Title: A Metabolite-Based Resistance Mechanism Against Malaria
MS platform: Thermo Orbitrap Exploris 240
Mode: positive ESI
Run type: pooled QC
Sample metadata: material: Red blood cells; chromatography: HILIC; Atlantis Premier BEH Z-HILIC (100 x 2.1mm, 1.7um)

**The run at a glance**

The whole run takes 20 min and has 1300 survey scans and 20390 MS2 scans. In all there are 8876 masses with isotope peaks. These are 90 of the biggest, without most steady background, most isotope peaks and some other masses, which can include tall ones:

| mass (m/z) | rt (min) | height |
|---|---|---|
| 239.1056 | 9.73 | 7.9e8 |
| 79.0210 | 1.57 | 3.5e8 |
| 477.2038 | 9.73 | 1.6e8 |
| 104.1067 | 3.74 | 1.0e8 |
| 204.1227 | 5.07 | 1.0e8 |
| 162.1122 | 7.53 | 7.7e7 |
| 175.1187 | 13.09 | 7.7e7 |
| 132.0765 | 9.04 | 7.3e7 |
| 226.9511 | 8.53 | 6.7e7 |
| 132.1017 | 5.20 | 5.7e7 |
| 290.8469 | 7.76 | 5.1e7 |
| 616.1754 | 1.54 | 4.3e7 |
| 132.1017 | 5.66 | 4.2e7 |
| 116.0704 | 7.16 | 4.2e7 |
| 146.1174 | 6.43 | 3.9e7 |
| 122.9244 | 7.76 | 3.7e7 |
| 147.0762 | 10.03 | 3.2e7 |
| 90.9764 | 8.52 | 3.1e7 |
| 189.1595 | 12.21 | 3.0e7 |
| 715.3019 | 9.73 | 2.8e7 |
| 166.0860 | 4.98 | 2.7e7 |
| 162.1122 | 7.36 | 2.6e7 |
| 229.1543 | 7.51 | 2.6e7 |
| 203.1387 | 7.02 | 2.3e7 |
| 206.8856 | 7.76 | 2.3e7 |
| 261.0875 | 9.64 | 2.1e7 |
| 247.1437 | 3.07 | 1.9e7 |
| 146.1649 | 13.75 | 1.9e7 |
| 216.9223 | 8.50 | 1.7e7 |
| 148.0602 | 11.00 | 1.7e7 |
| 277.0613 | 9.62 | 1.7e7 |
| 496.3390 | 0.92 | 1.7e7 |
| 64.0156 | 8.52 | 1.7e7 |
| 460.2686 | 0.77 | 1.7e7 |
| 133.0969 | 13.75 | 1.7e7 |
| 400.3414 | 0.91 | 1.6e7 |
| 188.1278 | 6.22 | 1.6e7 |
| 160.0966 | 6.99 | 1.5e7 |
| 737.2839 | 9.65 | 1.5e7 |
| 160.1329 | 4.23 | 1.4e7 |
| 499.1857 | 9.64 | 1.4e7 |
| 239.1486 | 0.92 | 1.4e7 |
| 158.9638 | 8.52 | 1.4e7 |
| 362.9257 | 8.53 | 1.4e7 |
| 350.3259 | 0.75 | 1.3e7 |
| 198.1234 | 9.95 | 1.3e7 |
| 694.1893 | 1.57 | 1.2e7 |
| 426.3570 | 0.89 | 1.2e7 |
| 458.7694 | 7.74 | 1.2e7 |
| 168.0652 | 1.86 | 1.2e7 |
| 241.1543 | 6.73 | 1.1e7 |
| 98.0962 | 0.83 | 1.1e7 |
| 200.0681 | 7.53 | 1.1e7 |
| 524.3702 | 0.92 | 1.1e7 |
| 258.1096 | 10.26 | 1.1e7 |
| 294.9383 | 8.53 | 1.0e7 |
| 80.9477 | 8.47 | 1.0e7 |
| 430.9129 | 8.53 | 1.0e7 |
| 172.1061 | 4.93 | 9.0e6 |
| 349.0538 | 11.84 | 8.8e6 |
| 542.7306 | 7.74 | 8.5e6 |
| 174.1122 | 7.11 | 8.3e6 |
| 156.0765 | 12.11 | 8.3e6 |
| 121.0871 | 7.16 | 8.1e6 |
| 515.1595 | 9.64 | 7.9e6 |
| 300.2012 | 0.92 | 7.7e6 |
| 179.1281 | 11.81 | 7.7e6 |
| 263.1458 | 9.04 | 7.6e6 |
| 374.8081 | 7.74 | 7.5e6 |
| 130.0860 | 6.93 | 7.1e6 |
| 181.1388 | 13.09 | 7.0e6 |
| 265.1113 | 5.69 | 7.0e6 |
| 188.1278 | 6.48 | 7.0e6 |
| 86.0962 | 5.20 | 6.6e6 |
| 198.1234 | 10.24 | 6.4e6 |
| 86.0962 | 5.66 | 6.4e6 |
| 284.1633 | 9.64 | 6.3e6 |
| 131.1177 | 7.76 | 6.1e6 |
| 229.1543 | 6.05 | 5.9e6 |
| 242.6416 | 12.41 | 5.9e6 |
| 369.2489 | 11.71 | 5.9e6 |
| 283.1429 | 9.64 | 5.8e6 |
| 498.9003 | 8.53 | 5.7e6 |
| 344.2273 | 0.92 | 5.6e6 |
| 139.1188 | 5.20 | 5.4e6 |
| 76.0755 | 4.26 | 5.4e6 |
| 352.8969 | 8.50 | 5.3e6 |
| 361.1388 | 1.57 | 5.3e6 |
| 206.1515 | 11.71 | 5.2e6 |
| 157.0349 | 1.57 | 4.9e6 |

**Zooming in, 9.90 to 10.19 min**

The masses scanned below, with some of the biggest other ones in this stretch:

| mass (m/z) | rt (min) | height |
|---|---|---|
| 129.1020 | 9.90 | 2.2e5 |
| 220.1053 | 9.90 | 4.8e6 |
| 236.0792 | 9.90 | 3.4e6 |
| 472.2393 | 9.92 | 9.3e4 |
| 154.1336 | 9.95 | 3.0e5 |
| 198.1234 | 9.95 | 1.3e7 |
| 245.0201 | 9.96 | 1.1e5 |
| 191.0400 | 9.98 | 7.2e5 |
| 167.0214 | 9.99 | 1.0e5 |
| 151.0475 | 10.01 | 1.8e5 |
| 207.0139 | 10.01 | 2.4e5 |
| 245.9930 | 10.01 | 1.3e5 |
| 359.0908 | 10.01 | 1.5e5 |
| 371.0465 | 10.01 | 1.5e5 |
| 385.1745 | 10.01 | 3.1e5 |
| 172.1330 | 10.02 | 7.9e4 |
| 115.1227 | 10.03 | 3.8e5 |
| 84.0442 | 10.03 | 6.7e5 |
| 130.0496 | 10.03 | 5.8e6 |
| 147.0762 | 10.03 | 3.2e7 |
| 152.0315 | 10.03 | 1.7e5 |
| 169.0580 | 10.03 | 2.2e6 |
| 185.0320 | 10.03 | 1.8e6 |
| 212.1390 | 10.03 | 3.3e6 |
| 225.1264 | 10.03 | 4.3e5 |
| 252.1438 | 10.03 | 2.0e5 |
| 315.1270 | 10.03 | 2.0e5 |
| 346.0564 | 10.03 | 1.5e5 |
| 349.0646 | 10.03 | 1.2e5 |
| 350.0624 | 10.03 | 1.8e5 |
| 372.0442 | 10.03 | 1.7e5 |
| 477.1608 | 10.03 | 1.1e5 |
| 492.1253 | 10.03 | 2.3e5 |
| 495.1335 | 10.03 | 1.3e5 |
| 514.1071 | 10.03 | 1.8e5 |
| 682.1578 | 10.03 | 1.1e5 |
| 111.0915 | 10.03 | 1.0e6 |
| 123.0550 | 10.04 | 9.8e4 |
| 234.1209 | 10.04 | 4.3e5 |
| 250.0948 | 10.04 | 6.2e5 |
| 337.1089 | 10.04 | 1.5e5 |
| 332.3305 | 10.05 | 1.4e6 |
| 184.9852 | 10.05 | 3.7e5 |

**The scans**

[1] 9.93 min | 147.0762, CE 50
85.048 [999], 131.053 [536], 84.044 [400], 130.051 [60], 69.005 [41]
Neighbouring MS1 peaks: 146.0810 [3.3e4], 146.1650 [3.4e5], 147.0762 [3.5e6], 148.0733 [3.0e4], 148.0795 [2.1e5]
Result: Fragment formulas: 130.051 C5H8NO3+, 84.044 C4H6NO+. Ion formula C5H11N2O3+; adduct and structure open. Some main peaks are unassigned, so the spectrum may be mixed.

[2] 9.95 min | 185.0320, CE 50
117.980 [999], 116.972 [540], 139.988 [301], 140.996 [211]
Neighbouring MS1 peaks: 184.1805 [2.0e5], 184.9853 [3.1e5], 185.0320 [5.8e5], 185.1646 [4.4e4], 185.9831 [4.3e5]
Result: Elutes with scan 1, and the two masses fit one molecule, C5H10N2O3, as [M+H]+ there and [M+K]+ here. That would make the ion C5H10KN2O3+.

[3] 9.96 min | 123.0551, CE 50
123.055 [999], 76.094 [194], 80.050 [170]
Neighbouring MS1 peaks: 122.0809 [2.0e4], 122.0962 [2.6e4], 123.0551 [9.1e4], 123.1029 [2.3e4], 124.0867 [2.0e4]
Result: Neutral losses: HNCO to 80.050. Ion formula C6H7N2O+; adduct and structure open. A better scan would help confirm this.

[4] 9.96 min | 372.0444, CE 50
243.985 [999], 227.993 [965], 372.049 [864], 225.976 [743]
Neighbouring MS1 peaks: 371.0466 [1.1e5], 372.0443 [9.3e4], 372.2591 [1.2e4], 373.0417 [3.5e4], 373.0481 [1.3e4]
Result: Likely inorganic or metal-containing ion. A better scan would help confirm this. (p = 0.78)

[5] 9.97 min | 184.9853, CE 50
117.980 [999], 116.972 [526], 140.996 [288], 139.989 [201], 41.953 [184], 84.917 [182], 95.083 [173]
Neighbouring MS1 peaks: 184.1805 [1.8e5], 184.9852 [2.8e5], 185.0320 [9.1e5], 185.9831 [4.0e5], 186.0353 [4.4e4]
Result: Likely inorganic or metal-containing ion. (p = 0.80) The spectrum may be mixed.

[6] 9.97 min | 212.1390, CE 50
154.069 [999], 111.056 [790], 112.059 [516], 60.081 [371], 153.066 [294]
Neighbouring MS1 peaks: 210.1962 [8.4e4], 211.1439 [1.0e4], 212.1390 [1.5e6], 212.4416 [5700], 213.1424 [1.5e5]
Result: Neutral losses: C3H9N to 153.066. Ion formula C10H18N3O2+; adduct and structure open. A better scan would help confirm this. Some main peaks are unassigned, so the spectrum may be mixed.

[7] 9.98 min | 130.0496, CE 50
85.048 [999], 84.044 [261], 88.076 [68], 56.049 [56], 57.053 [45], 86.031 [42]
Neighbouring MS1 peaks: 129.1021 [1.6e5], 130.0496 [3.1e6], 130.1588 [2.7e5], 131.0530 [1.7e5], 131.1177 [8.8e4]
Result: Comes out with scan 1, and the two masses fit one molecule, C5H10N2O3, as [M+H]+ there and [M+H-NH3]+ here. The ion is then C5H8NO3+.

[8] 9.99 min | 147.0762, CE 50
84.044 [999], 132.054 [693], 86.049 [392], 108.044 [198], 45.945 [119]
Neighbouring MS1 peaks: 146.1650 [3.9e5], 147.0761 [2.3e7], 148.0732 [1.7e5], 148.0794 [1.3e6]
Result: Ion C5H11N2O3+, likely [M+H]+ of C5H10N2O3; structure open. Some main peaks are unassigned, so the spectrum may be mixed.

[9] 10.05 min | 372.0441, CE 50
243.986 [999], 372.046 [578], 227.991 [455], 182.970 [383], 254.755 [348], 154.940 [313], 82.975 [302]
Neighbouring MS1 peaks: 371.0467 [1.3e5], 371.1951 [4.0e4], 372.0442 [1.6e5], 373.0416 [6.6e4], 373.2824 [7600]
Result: Likely inorganic or metal-containing ion. (p = 0.80)

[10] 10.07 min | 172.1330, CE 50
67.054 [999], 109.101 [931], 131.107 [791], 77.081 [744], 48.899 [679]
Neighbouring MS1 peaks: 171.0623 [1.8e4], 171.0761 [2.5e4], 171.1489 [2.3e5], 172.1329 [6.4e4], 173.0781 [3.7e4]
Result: Assigned product ions: 109.101 C8H13+, 67.054 C5H7+. Ion formula C9H18NO2+; adduct and structure open. (p = 0.99)

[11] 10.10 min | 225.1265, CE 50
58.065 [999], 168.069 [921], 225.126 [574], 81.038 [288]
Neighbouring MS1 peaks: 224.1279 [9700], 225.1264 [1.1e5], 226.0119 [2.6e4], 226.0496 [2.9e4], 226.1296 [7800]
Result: Assigned product ions: 168.069 C5H14NO3S+, 58.065 C3H8N+. Best ion formula, uncertain: C8H21N2O3S+. (p = 0.52).
Candidates for C8H21N2O3S [M]+, with the chance of each:
  13% 3-aminopropyl-dimethyl-(2-sulfopropyl)azanium, CC(C[N+](C)(C)CCCN)S(=O)(=O)O
  87% other

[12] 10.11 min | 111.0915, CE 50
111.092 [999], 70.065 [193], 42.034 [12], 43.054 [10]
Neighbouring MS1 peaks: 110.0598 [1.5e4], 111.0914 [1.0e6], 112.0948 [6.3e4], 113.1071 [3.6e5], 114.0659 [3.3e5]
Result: Ion formula C6H11N2+; adduct and structure open. (p = 0.99)

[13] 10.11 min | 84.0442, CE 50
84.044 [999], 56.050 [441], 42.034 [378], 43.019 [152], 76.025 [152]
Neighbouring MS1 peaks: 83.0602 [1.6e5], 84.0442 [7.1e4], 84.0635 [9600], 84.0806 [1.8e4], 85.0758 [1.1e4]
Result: Elutes with scan 8, whose fragments include this mass, so it may be a piece formed before the scan. Without that clue: Ion formula C4H6NO+; adduct and structure open. Possibly formed in the source. (p = 0.98)

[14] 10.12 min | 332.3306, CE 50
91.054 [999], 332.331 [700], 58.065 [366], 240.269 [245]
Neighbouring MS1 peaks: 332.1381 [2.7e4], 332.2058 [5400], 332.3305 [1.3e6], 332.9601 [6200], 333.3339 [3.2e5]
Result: Fragments: 91.054 C7H7+, 58.065 C3H8N+. Ion formula C23H42N+; adduct and structure open. (p = 1.00) Likely class: Benzene and substituted derivatives.

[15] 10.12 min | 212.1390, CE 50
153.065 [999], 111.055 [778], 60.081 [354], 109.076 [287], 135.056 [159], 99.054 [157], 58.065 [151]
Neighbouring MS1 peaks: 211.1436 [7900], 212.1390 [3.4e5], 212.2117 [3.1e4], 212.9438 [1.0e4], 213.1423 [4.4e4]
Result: Fragments: 153.065 C7H9N2O2+, 111.055 C5H7N2O+, 60.081 C3H10N+. Ion formula C10H18N3O2+; adduct and structure open. (p = 1.00)

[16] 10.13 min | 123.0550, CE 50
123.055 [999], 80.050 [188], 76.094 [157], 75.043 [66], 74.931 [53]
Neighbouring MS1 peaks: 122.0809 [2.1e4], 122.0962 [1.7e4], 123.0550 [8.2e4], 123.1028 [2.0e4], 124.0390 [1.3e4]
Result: Neutral losses: HNCO to 80.050. Ion C6H7N2O+, likely [M+H]+ of C6H6N2O; structure open.

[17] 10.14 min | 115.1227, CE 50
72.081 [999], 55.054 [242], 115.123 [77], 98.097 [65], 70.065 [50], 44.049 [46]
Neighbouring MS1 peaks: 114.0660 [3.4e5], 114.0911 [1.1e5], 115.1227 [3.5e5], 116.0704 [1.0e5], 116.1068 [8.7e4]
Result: Peaks explained: 98.097 C6H12N+, 72.081 C4H10N+, 55.054 C4H7+. Ion C6H15N2+, likely [M+H]+ of C6H14N2; structure open. (p = 0.74).
Candidates for C6H14N2 [M+H]+, with the chance of each:
  5% 2,4,5-trimethylimidazolidine, CC1NC(C)C(C)N1
  4% 2-methyl-1,3-diazepane, CC1NCCCCN1
  4% N'-ethenylbutane-1,4-diamine, C=CNCCCCN
  3% 2-(aziridin-1-yl)-2-methylpropan-1-amine, CC(C)(CN)N1CC1
  84% other

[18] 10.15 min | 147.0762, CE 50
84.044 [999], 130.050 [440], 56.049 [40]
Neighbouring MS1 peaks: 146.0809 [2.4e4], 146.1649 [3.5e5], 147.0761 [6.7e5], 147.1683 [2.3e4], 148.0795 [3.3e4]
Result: Assigned product ions: 130.050 C5H8NO3+, 84.044 C4H6NO+, 56.049 C3H6N+. [M+H]+, C5H10N2O3, N=C(O)CCC(N)C(=O)O, Glutamine [level 2]. (Organic acids and derivatives > Carboxylic acids and derivatives)

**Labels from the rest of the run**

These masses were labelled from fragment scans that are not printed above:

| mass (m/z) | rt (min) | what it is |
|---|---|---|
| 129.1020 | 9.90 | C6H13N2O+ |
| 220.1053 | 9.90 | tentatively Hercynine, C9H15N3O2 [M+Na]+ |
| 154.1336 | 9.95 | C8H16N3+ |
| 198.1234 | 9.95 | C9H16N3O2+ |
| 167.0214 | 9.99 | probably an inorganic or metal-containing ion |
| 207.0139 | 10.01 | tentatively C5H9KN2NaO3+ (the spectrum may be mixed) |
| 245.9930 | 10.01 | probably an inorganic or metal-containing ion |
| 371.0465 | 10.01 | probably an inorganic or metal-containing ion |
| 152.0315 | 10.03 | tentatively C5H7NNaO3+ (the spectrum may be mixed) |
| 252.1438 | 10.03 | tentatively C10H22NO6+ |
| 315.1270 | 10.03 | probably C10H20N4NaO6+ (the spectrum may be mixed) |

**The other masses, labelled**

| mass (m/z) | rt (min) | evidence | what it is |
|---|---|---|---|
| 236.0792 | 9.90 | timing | probably [M+K]+ of the molecule that gives 220.1053 (tentatively Hercynine) |
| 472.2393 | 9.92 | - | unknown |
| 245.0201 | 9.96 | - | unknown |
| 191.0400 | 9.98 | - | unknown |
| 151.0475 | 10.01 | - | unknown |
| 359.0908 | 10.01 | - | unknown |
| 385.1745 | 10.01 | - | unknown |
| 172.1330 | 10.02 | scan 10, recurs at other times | C9H18NO2+ (perhaps background, or a peak's tail) |
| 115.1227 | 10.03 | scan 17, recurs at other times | probably C6H14N2 [M+H]+ (perhaps background, or a peak's tail) |
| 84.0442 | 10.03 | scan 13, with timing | C4H6NO+, probably an in-source fragment of the molecule that gives 147.0762 (putatively Glutamine) |
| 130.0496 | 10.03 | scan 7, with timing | probably [M+H-NH3]+ of the molecule that gives 147.0762 (putatively Glutamine) |
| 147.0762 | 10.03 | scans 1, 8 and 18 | putatively Glutamine, C5H10N2O3 [M+H]+ |
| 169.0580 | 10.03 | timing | probably [M+Na]+ of the molecule that gives 147.0762 (putatively Glutamine) |
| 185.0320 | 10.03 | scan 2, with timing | probably [M+K]+ of the molecule that gives 147.0762 (putatively Glutamine) |
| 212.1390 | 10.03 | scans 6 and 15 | probably C10H18N3O2+ (the spectrum may be mixed), which with 234.1209 and 250.0948 fits [M+H]+ of C10H17N3O2 |
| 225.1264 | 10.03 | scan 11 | tentatively C8H21N2O3S+ |
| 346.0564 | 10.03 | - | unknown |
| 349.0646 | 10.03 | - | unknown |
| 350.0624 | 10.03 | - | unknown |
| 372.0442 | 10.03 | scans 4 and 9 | probably an inorganic or metal-containing ion |
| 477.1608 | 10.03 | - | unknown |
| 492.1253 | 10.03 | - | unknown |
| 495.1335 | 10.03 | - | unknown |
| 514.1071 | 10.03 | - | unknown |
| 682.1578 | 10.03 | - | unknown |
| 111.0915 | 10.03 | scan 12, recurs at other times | C6H11N2+ (perhaps background, or a peak's tail) |
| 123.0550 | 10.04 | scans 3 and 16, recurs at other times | probably C6H6N2O [M+H]+ (perhaps background, or a peak's tail) |
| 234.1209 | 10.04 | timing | probably [M+Na]+ of the molecule that gives 212.1390 (C10H17N3O2) |
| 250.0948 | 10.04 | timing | probably [M+K]+ of the molecule that gives 212.1390 (C10H17N3O2) |
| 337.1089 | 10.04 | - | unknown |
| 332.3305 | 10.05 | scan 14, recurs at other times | C23H42N+ (perhaps background, or a peak's tail) |
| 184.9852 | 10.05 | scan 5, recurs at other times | probably an inorganic or metal-containing ion (perhaps background, or a peak's tail) |

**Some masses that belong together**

- At 9.90 min, 2 masses probably come from one molecule, tentatively Hercynine (C9H15N3O2): 220.1053 [M+Na]+ and 236.0792 [M+K]+.
- At 10.03 min, 5 masses probably come from one molecule, putatively Glutamine (C5H10N2O3): 147.0762 [M+H]+, 169.0580 [M+Na]+, 185.0320 [M+K]+, 130.0496 [M+H-NH3]+ and 84.0442 fragment.
- At 10.03 min, 3 masses probably come from one molecule, C10H17N3O2: 212.1390 [M+H]+, 234.1209 [M+Na]+ and 250.0948 [M+K]+.